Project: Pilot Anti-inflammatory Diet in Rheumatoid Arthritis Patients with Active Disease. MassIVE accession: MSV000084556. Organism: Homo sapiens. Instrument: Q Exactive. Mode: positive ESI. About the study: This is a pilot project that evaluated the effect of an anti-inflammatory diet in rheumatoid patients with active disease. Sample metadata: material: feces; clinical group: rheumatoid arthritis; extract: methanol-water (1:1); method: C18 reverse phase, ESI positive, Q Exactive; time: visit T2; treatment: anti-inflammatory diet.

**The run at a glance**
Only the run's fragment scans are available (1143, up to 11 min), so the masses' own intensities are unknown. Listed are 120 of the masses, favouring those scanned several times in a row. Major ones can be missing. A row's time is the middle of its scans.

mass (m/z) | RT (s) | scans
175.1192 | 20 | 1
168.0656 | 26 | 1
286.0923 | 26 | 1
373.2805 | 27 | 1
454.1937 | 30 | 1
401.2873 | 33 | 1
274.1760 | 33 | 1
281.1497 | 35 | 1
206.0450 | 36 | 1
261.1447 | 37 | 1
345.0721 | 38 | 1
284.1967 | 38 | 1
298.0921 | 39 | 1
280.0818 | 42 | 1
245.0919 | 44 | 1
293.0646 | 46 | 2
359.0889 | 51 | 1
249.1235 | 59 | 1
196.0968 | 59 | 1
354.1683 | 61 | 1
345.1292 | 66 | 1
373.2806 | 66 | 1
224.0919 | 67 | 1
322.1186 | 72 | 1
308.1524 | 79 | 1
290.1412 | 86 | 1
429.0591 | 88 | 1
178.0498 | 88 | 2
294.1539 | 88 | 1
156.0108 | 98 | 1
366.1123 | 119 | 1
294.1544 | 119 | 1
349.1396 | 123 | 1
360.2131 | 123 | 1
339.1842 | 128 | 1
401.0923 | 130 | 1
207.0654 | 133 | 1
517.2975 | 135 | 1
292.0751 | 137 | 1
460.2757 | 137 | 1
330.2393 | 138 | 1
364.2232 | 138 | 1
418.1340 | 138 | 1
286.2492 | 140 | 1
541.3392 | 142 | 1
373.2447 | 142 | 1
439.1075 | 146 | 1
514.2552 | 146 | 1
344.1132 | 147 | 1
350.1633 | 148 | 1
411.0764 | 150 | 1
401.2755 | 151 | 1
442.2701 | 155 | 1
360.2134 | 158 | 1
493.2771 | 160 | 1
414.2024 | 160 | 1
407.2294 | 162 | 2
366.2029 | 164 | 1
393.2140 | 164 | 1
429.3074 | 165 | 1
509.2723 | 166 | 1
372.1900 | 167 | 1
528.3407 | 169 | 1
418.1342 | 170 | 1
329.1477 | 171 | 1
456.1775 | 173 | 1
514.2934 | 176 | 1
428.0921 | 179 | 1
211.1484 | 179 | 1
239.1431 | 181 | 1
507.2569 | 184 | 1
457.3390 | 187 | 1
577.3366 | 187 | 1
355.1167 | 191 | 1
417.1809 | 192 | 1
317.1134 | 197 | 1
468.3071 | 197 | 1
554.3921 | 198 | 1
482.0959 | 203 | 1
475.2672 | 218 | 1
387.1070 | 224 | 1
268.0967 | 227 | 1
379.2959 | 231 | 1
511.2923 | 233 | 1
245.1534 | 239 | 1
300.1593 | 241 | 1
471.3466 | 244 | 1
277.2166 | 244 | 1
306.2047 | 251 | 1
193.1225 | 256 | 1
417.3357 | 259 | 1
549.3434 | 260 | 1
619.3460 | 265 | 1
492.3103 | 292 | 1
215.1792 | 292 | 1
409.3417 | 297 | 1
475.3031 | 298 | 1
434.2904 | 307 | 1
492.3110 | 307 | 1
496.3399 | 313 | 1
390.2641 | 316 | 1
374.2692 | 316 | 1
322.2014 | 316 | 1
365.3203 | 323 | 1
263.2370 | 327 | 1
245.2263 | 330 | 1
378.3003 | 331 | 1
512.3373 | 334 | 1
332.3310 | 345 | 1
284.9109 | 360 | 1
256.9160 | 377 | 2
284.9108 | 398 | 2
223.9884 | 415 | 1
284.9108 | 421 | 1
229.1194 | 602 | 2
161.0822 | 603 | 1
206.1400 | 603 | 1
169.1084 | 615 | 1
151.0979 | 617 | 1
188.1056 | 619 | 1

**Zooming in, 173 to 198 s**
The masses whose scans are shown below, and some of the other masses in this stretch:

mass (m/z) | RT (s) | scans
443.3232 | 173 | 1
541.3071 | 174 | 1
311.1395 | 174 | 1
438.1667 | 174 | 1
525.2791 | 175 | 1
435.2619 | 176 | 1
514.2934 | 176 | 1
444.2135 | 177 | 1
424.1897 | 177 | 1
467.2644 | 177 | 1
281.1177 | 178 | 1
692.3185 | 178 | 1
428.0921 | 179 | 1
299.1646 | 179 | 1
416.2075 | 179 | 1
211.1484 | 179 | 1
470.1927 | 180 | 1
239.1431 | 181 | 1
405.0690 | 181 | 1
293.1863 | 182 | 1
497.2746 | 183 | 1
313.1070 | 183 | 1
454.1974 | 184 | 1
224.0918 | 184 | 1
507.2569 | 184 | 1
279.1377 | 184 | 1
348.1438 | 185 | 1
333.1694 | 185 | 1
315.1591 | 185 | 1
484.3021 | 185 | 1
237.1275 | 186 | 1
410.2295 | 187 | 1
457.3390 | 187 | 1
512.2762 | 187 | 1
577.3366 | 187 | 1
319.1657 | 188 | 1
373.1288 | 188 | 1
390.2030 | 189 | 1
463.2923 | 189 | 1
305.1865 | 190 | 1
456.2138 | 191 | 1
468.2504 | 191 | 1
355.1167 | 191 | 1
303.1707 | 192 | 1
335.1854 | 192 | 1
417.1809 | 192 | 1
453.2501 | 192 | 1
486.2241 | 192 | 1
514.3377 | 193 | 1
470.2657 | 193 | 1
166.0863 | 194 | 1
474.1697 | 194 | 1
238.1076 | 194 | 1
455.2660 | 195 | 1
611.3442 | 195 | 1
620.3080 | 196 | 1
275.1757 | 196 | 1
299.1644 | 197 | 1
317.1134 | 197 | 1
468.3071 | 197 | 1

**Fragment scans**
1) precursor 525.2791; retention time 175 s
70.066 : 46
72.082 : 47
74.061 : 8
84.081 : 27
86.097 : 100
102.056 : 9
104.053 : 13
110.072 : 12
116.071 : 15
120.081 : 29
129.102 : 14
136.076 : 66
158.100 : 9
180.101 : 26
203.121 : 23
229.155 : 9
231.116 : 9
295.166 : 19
Small ions: 136.076 C8H10NO+, 129.102 C6H13N2O+, 120.081 C8H10N+, 116.071 C5H10NO2+, 102.056 C4H8NO2+, 86.097 C5H12N+, 84.081 C5H10N+, 74.061 C3H8NO+, 70.066 C4H8N+. Possible markers: 136.076 (tyrosine immonium), 120.081 (phenylalanine immonium), 86.097 (leucine or isoleucine immonium).

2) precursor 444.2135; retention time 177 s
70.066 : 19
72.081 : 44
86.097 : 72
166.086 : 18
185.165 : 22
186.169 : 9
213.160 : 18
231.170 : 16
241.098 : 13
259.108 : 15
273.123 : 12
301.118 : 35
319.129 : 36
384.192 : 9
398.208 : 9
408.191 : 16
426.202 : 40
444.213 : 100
Tentative formulas, best first: C23H30N3O6+ 0.82. Top candidate: [M+H]+ of C23H29N3O6. Under C23H30N3O6+: assigned product ions: 426.202 C23H28N3O5+, 408.191 C23H26N3O4+, 398.208 C22H28N3O4+, 384.192 C21H26N3O4+, 319.129 C16H19N2O5+, 301.118 C16H17N2O4+, 273.123 C15H17N2O3+, 259.108 C14H15N2O3+, 241.098 C14H13N2O2+, 231.170 C11H23N2O3+, 213.160 C11H21N2O2+, 185.165 C10H21N2O+, 166.086 C9H12NO2+, 86.097 C5H12N+, 72.081 C4H10N+, 70.066 C4H8N+. Losses from the precursor: CH2O2 to 398.208, C2H4O2 to 384.192.

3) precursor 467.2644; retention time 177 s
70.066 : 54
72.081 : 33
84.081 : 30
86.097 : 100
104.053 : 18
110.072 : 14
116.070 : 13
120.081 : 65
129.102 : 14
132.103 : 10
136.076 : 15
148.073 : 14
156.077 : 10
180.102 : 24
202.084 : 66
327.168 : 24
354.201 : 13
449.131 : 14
Small ions: 156.077 C6H10N3O2+, 136.076 C8H10NO+, 132.103 C6H14NO2+, 129.102 C6H13N2O+, 120.081 C8H10N+, 116.070 C5H10NO2+, 110.072 C5H8N3+, 86.097 C5H12N+, 84.081 C5H10N+, 72.081 C4H10N+, 70.066 C4H8N+. Possible markers: 136.076 (tyrosine immonium), 120.081 (phenylalanine immonium), 86.097 (leucine or isoleucine immonium).

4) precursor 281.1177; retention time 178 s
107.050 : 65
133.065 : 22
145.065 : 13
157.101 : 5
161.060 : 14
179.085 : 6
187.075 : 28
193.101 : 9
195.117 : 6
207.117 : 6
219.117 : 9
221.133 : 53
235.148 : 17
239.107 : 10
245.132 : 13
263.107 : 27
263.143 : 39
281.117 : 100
Best ion formula, uncertain: C18H17O3+. This scan alone may not settle the call. Confidence 0.72.
Peak assignments:
281.117 = C18H17O3+ precursor
263.107 = C18H15O2+ loss of H2O
239.107 = C16H15O2+ loss of C2H2O
219.117 = C17H15+ loss of CH2O3
207.117 = C16H15+ loss of C2H2O3
195.117 = C15H15+ loss of C3H2O3
193.101 = C15H13+ loss of C3H4O3
187.075 = C12H11O2+ loss of C6H6O
179.085 = C14H11+
161.060 = C10H9O2+
157.101 = C12H13+
145.065 = C10H9O+
133.065 = C9H9O+
107.050 = C7H7O+

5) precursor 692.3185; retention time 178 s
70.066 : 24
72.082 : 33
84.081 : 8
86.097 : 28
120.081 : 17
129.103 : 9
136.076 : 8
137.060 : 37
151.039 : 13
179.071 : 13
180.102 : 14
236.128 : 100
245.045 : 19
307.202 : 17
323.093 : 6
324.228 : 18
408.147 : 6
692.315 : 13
Small ions: 136.076 C8H10NO+, 129.103 C6H13N2O+, 120.081 C8H10N+, 86.097 C5H12N+, 84.081 C5H10N+. Possible markers: 120.081 (phenylalanine immonium), 86.097 (leucine or isoleucine immonium).

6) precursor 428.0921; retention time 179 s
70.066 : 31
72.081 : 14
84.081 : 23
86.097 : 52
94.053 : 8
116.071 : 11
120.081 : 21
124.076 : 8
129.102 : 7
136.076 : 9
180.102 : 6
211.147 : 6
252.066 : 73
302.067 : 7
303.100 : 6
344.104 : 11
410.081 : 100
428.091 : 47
Tentative formulas, best first: C20H18N3O6S+ 0.08. Small ions: 136.076 C8H10NO+, 129.102 C6H13N2O+, 124.076 C7H10NO+, 120.081 C8H10N+, 116.071 C5H10NO2+, 86.097 C5H12N+, 84.081 C5H10N+, 72.081 C4H10N+. Possible markers: 120.081 (phenylalanine immonium), 86.097 (leucine or isoleucine immonium), 84.081 (lysine or pipecolate immonium).

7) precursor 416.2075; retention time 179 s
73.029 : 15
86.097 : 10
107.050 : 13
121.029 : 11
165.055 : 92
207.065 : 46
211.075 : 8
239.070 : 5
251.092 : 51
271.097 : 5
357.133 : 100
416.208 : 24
Best ion formula, uncertain: C23H30NO6+. Confidence 0.55.
Peak assignments:
416.208 = C23H30NO6+ precursor
357.133 = C20H21O6+ loss of C3H9N
271.097 = C16H15O4+
251.092 = C13H15O5+
239.070 = C15H11O3+
211.075 = C14H11O2+
207.065 = C11H11O4+
165.055 = C9H9O3+
121.029 = C7H5O2+
107.050 = C7H7O+
86.097 = C5H12N+
73.029 = C3H5O2+

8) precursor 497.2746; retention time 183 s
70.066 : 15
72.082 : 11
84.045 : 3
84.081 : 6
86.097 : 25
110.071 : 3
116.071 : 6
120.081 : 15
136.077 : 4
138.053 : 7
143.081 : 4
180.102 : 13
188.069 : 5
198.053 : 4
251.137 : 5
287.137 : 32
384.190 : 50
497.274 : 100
C25H38N4NaO5+; most likely C25H38N4O5 as [M+Na]+. No structure assigned. Confidence 0.96. Likely class: Polypeptides.
Peak assignments:
497.274 = C25H38N4NaO5+ precursor
384.190 = C19H27N3NaO4+
251.137 = C11H20N2NaO3+
198.053 = C10H9NNaO2+
188.069 = C9H11NNaO2+
180.102 = C10H14NO2+
143.081 = C6H11N2O2+
138.053 = C5H9NNaO2+
136.077 = C8H10NO+
120.081 = C8H10N+
116.071 = C5H10NO2+
110.071 = C5H8N3+
86.097 = C5H12N+
84.081 = C5H10N+
84.045 = C4H6NO+
72.082 = C4H10N+
70.066 = C4H8N+
Possible structures for C25H38N4O5 [M+Na]+ (probability):
CCC(C)C(NC(=O)C1CCCN1C(=O)C(Cc1ccccc1)NC(=O)C(N)C(C)C)C(=O)O (in silico) (0.07)
CC(C)CC(NC(=O)C1CCCN1C(=O)C(Cc1ccccc1)NC(=O)C(N)C(C)C)C(=O)O (in silico) (0.06)
other (0.87)

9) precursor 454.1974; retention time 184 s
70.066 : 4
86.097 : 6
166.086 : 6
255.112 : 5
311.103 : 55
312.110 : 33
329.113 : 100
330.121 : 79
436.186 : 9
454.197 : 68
Ion C24H28N3O6+; neutral C24H27N3O6, RDBE 13; structure open.
Peak assignments:
454.197 = C24H28N3O6+ precursor
436.186 = C24H26N3O5+ loss of H2O
330.121 = C17H18N2O5+•
329.113 = C17H17N2O5+
312.110 = C17H16N2O4+•
311.103 = C17H15N2O4+
166.086 = C9H12NO2+
86.097 = C5H12N+

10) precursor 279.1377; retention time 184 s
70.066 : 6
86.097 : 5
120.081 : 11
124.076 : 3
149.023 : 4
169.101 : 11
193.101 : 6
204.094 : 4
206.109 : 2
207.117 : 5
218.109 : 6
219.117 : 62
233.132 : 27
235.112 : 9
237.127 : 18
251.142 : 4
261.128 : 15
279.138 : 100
Tentative formulas, best first: C19H19O2+ 0.89; C11H23N2O4S+ 0.11. Under C19H19O2+: assigned product ions: 261.128 C19H17O+, 237.127 C17H17O+, 235.112 C17H15O+, 233.132 C18H17+, 219.117 C17H15+, 207.117 C16H15+, 193.101 C15H13+, 169.101 C13H13+. Losses from the precursor: H2O to 261.128, C2H2O to 237.127, CH2O2 to 233.132, C2H4O2 to 219.117.

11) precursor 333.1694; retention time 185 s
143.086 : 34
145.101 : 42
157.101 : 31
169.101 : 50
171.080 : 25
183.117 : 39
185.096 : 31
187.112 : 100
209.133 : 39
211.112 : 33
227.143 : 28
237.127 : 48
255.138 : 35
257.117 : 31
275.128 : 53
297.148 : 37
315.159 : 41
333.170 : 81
Composition C19H25O5+; not identified further. Confidence 0.99.
Peak assignments:
333.170 = C19H25O5+ precursor
315.159 = C19H23O4+ loss of H2O
297.148 = C19H21O3+ loss of 2 H2O
275.128 = C16H19O4+ loss of C3H6O
257.117 = C16H17O3+ loss of C3H8O2
255.138 = C17H19O2+ loss of C2H6O3
237.127 = C17H17O+
227.143 = C16H19O+
211.112 = C15H15O+
209.133 = C16H17+
187.112 = C13H15O+
185.096 = C13H13O+
183.117 = C14H15+
171.080 = C12H11O+
169.101 = C13H13+
157.101 = C12H13+
145.101 = C11H13+
143.086 = C11H11+

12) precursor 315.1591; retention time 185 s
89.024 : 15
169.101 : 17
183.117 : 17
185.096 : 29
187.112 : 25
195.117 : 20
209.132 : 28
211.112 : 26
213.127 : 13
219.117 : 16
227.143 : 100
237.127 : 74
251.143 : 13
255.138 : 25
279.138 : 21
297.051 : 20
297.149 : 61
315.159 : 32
Composition C19H23O4+; not identified further. Confidence 1.00.
Peak assignments:
315.159 = C19H23O4+ precursor
297.149 = C19H21O3+ loss of H2O
279.138 = C19H19O2+ loss of 2 H2O
255.138 = C17H19O2+ loss of C2H4O2
251.143 = C18H19O+ loss of CH2O2 + H2O
237.127 = C17H17O+ loss of C2H6O3
227.143 = C16H19O+ loss of C3H4O3
219.117 = C17H15+
213.127 = C15H17O+
211.112 = C15H15O+
209.132 = C16H17+
195.117 = C15H15+
187.112 = C13H15O+
185.096 = C13H13O+
183.117 = C14H15+
169.101 = C13H13+
89.024 = C3H5O3+

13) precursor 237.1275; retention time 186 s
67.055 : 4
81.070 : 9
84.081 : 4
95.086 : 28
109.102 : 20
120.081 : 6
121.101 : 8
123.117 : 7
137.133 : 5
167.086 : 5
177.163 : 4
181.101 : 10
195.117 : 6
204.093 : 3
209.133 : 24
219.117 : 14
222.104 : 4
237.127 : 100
The ion is best explained as C17H17O+.
Peak assignments:
237.127 = C17H17O+ precursor
222.104 = C16H14O+•
219.117 = C17H15+ loss of H2O
209.133 = C16H17+ loss of CO
204.093 = C16H12+•
195.117 = C15H15+ loss of C2H2O
181.101 = C14H13+ loss of C3H4O
167.086 = C13H11+ loss of C4H6O
121.101 = C9H13+
95.086 = C7H11+
81.070 = C6H9+
67.055 = C5H7+

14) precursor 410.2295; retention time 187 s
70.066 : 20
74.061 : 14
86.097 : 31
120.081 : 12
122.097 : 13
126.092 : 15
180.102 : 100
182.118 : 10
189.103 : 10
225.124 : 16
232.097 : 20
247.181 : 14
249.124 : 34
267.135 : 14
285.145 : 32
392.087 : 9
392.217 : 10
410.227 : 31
Tentative formulas, best first: C20H32N3O6+ 0.46. Small ions: 126.092 C7H12NO+, 122.097 C8H12N+, 120.081 C8H10N+, 86.097 C5H12N+. Possible markers: 86.097 (leucine or isoleucine immonium).

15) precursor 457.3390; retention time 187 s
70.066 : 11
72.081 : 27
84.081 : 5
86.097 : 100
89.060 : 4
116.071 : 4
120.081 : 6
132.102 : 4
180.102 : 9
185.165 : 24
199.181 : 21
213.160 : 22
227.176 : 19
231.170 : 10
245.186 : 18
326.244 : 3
C23H45N4O5+; most likely C23H44N4O5 as [M+H]+. No structure assigned. Confidence 0.98.
Peak assignments:
245.186 = C12H25N2O3+
231.170 = C11H23N2O3+
227.176 = C12H23N2O2+
213.160 = C11H21N2O2+
199.181 = C11H23N2O+
185.165 = C10H21N2O+
180.102 = C10H14NO2+
120.081 = C8H10N+
116.071 = C5H10NO2+
86.097 = C5H12N+
84.081 = C5H10N+
72.081 = C4H10N+
70.066 = C4H8N+

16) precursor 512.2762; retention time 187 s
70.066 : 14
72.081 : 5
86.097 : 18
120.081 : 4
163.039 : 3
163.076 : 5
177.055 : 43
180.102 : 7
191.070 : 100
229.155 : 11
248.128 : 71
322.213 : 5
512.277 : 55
Composition C28H38N3O6+; not identified further. Confidence 1.00.
Peak assignments:
512.277 = C28H38N3O6+ precursor
322.213 = C17H28N3O3+
248.128 = C14H18NO3+
229.155 = C11H21N2O3+
191.070 = C11H11O3+
180.102 = C10H14NO2+
177.055 = C10H9O3+
163.076 = C10H11O2+
86.097 = C5H12N+
72.081 = C4H10N+
70.066 = C4H8N+

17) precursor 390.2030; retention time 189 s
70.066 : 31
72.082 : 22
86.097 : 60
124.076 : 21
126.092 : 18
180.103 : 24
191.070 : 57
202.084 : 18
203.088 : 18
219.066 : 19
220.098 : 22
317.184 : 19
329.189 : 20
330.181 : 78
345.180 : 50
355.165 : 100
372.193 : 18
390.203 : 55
Tentative formulas, best first: C20H28N3O5+ 0.42. Losses from the precursor: H2O to 372.193. Small ions: 126.092 C7H12NO+, 124.076 C7H10NO+, 86.097 C5H12N+. Possible markers: 86.097 (leucine or isoleucine immonium).

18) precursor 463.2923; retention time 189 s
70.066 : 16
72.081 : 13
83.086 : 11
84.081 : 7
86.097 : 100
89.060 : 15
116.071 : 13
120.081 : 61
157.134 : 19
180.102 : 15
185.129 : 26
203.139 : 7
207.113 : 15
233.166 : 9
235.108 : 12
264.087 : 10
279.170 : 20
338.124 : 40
Best ion formula, uncertain: C24H39N4O5+. Confidence 0.58.
Peak assignments:
279.170 = C15H23N2O3+
264.087 = C13H14NO5+
235.108 = C12H15N2O3+
233.166 = C14H21N2O+
207.113 = C11H15N2O2+
203.139 = C9H19N2O3+
185.129 = C9H17N2O2+
180.102 = C10H14NO2+
157.134 = C8H17N2O+
120.081 = C8H10N+
116.071 = C5H10NO2+
86.097 = C5H12N+
84.081 = C5H10N+
83.086 = C6H11+
72.081 = C4H10N+
70.066 = C4H8N+

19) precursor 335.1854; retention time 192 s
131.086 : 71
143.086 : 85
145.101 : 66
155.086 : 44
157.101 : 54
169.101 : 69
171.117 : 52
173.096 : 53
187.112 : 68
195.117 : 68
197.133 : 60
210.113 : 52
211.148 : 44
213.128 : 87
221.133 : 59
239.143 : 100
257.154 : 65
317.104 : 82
Composition C19H27O5+; not identified further. Confidence 0.99.
Peak assignments:
257.154 = C17H21O2+ loss of C2H6O3
239.143 = C17H19O+
221.133 = C17H17+
213.128 = C15H17O+
211.148 = C16H19+
197.133 = C15H17+
187.112 = C13H15O+
173.096 = C12H13O+
171.117 = C13H15+
169.101 = C13H13+
157.101 = C12H13+
155.086 = C12H11+
145.101 = C11H13+
143.086 = C11H11+
131.086 = C10H11+

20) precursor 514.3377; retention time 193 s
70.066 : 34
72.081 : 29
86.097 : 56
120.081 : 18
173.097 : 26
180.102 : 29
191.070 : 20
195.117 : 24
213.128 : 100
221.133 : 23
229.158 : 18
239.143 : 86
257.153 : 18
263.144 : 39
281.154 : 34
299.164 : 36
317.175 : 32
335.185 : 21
Tentative formulas, best first: C27H48NO8+ 0.62. Under C27H48NO8+: assigned ions: 281.154 C19H21O2+, 263.144 C19H19O+, 257.153 C17H21O2+, 239.143 C17H19O+, 229.158 C16H21O+, 221.133 C17H17+, 213.128 C15H17O+, 195.117 C15H15+, 191.070 C11H11O3+, 180.102 C10H14NO2+, 173.097 C12H13O+, 120.081 C8H10N+, 86.097 C5H12N+, 72.081 C4H10N+, 70.066 C4H8N+.

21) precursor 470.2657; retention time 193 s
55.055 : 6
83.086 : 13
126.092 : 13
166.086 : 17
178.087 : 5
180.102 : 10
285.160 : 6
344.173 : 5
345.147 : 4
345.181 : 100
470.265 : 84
Composition C26H36N3O5+; not identified further. May be an in-source fragment. Confidence 0.91.
Peak assignments:
470.265 = C26H36N3O5+ precursor
345.181 = C19H25N2O4+
285.160 = C17H21N2O2+
180.102 = C10H14NO2+
178.087 = C10H12NO2+
166.086 = C9H12NO2+
126.092 = C7H12NO+
83.086 = C6H11+
55.055 = C4H7+

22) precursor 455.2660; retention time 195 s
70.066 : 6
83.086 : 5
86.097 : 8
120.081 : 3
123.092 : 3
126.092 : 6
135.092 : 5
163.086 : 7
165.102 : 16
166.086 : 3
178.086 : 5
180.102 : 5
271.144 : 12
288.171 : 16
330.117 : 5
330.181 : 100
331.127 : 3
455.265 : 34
Composition C25H35N4O4+; not identified further. Confidence 0.91.
Peak assignments:
455.265 = C25H35N4O4+ precursor
330.181 = C18H24N3O3+
288.171 = C16H22N3O2+
271.144 = C16H19N2O2+
180.102 = C10H14NO2+
178.086 = C10H12NO2+
165.102 = C9H13N2O+
163.086 = C9H11N2O+
135.092 = C8H11N2+
126.092 = C7H12NO+
86.097 = C5H12N+
83.086 = C6H11+
70.066 = C4H8N+

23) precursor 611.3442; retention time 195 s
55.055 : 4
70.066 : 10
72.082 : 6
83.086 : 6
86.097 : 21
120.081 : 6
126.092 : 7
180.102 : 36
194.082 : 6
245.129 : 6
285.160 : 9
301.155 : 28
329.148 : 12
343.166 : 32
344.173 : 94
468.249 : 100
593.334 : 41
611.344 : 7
C33H47N4O7+; most likely C33H46N4O7 as [M+H]+. No structure assigned. Confidence 0.94.
Peak assignments:
611.344 = C33H47N4O7+ precursor
593.334 = C33H45N4O6+ loss of H2O
468.249 = C26H34N3O5+
344.173 = C19H24N2O4+•
343.166 = C19H23N2O4+
329.148 = C15H23NO7+•
301.155 = C17H21N2O3+
285.160 = C17H21N2O2+
245.129 = C14H17N2O2+
194.082 = C10H12NO3+
180.102 = C10H14NO2+
126.092 = C7H12NO+
120.081 = C8H10N+
86.097 = C5H12N+
83.086 = C6H11+
72.082 = C4H10N+
70.066 = C4H8N+
55.055 = C4H7+

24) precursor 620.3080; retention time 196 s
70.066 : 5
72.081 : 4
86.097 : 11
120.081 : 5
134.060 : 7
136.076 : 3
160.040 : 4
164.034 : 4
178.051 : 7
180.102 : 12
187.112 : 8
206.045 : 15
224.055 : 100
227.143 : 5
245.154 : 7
Small ions: 120.081 C8H10N+, 86.097 C5H12N+.

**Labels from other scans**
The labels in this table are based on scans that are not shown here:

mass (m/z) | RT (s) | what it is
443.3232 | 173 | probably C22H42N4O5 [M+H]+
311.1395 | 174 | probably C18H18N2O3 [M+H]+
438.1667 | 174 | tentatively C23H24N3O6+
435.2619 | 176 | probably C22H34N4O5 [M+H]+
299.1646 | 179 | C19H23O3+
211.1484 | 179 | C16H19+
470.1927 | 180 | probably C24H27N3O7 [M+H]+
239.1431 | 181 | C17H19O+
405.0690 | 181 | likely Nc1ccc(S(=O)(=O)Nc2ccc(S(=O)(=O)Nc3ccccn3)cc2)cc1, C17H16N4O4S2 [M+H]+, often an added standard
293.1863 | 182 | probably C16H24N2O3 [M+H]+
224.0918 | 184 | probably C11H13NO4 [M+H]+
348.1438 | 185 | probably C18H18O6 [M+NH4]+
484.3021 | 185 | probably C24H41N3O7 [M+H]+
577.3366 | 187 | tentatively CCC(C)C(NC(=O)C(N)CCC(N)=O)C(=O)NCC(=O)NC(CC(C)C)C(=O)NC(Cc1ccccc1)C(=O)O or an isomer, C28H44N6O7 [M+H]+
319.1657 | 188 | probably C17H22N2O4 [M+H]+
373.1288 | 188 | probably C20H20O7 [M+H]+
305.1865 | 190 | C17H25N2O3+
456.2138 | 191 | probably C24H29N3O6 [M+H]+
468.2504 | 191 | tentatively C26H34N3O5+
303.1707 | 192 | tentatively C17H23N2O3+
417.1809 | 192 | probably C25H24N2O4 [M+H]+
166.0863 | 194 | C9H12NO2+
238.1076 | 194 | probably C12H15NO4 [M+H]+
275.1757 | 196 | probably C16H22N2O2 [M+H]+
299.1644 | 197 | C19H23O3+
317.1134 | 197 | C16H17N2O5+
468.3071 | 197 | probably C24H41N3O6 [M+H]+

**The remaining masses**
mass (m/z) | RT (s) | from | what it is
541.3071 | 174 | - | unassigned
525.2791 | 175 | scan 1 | unassigned
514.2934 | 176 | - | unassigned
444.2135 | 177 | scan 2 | unassigned
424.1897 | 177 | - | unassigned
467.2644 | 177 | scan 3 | unassigned
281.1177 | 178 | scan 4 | tentatively C18H17O3+
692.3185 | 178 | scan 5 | unassigned
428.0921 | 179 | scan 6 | unassigned
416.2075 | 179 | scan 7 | tentatively C23H30NO6+
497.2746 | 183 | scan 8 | probably C25H38N4O5 [M+Na]+
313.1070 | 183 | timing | probably [M+H-H2O]+ of the molecule that gives 348.1438 (C18H18O6)
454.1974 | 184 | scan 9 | C24H28N3O6+
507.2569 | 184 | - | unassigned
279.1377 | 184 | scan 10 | unassigned
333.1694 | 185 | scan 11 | C19H25O5+
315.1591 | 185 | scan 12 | C19H23O4+
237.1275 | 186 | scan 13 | C17H17O+
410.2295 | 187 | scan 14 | unassigned
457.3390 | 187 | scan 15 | probably C23H44N4O5 [M+H]+
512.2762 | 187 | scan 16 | C28H38N3O6+
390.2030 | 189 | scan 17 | unassigned
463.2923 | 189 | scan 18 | tentatively C24H39N4O5+
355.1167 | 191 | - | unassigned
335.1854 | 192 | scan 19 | C19H27O5+
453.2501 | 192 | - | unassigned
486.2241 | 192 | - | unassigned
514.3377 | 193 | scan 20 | unassigned
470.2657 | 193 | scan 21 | probably C26H36N3O5+
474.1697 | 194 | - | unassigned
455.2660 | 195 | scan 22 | C25H35N4O4+
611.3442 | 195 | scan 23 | probably C33H46N4O7 [M+H]+
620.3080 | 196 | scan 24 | unassigned

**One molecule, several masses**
- At 185 s, 2 masses probably come from one molecule, C18H18O6: 348.1438 [M+NH4]+ and 313.1070 [M+H-H2O]+.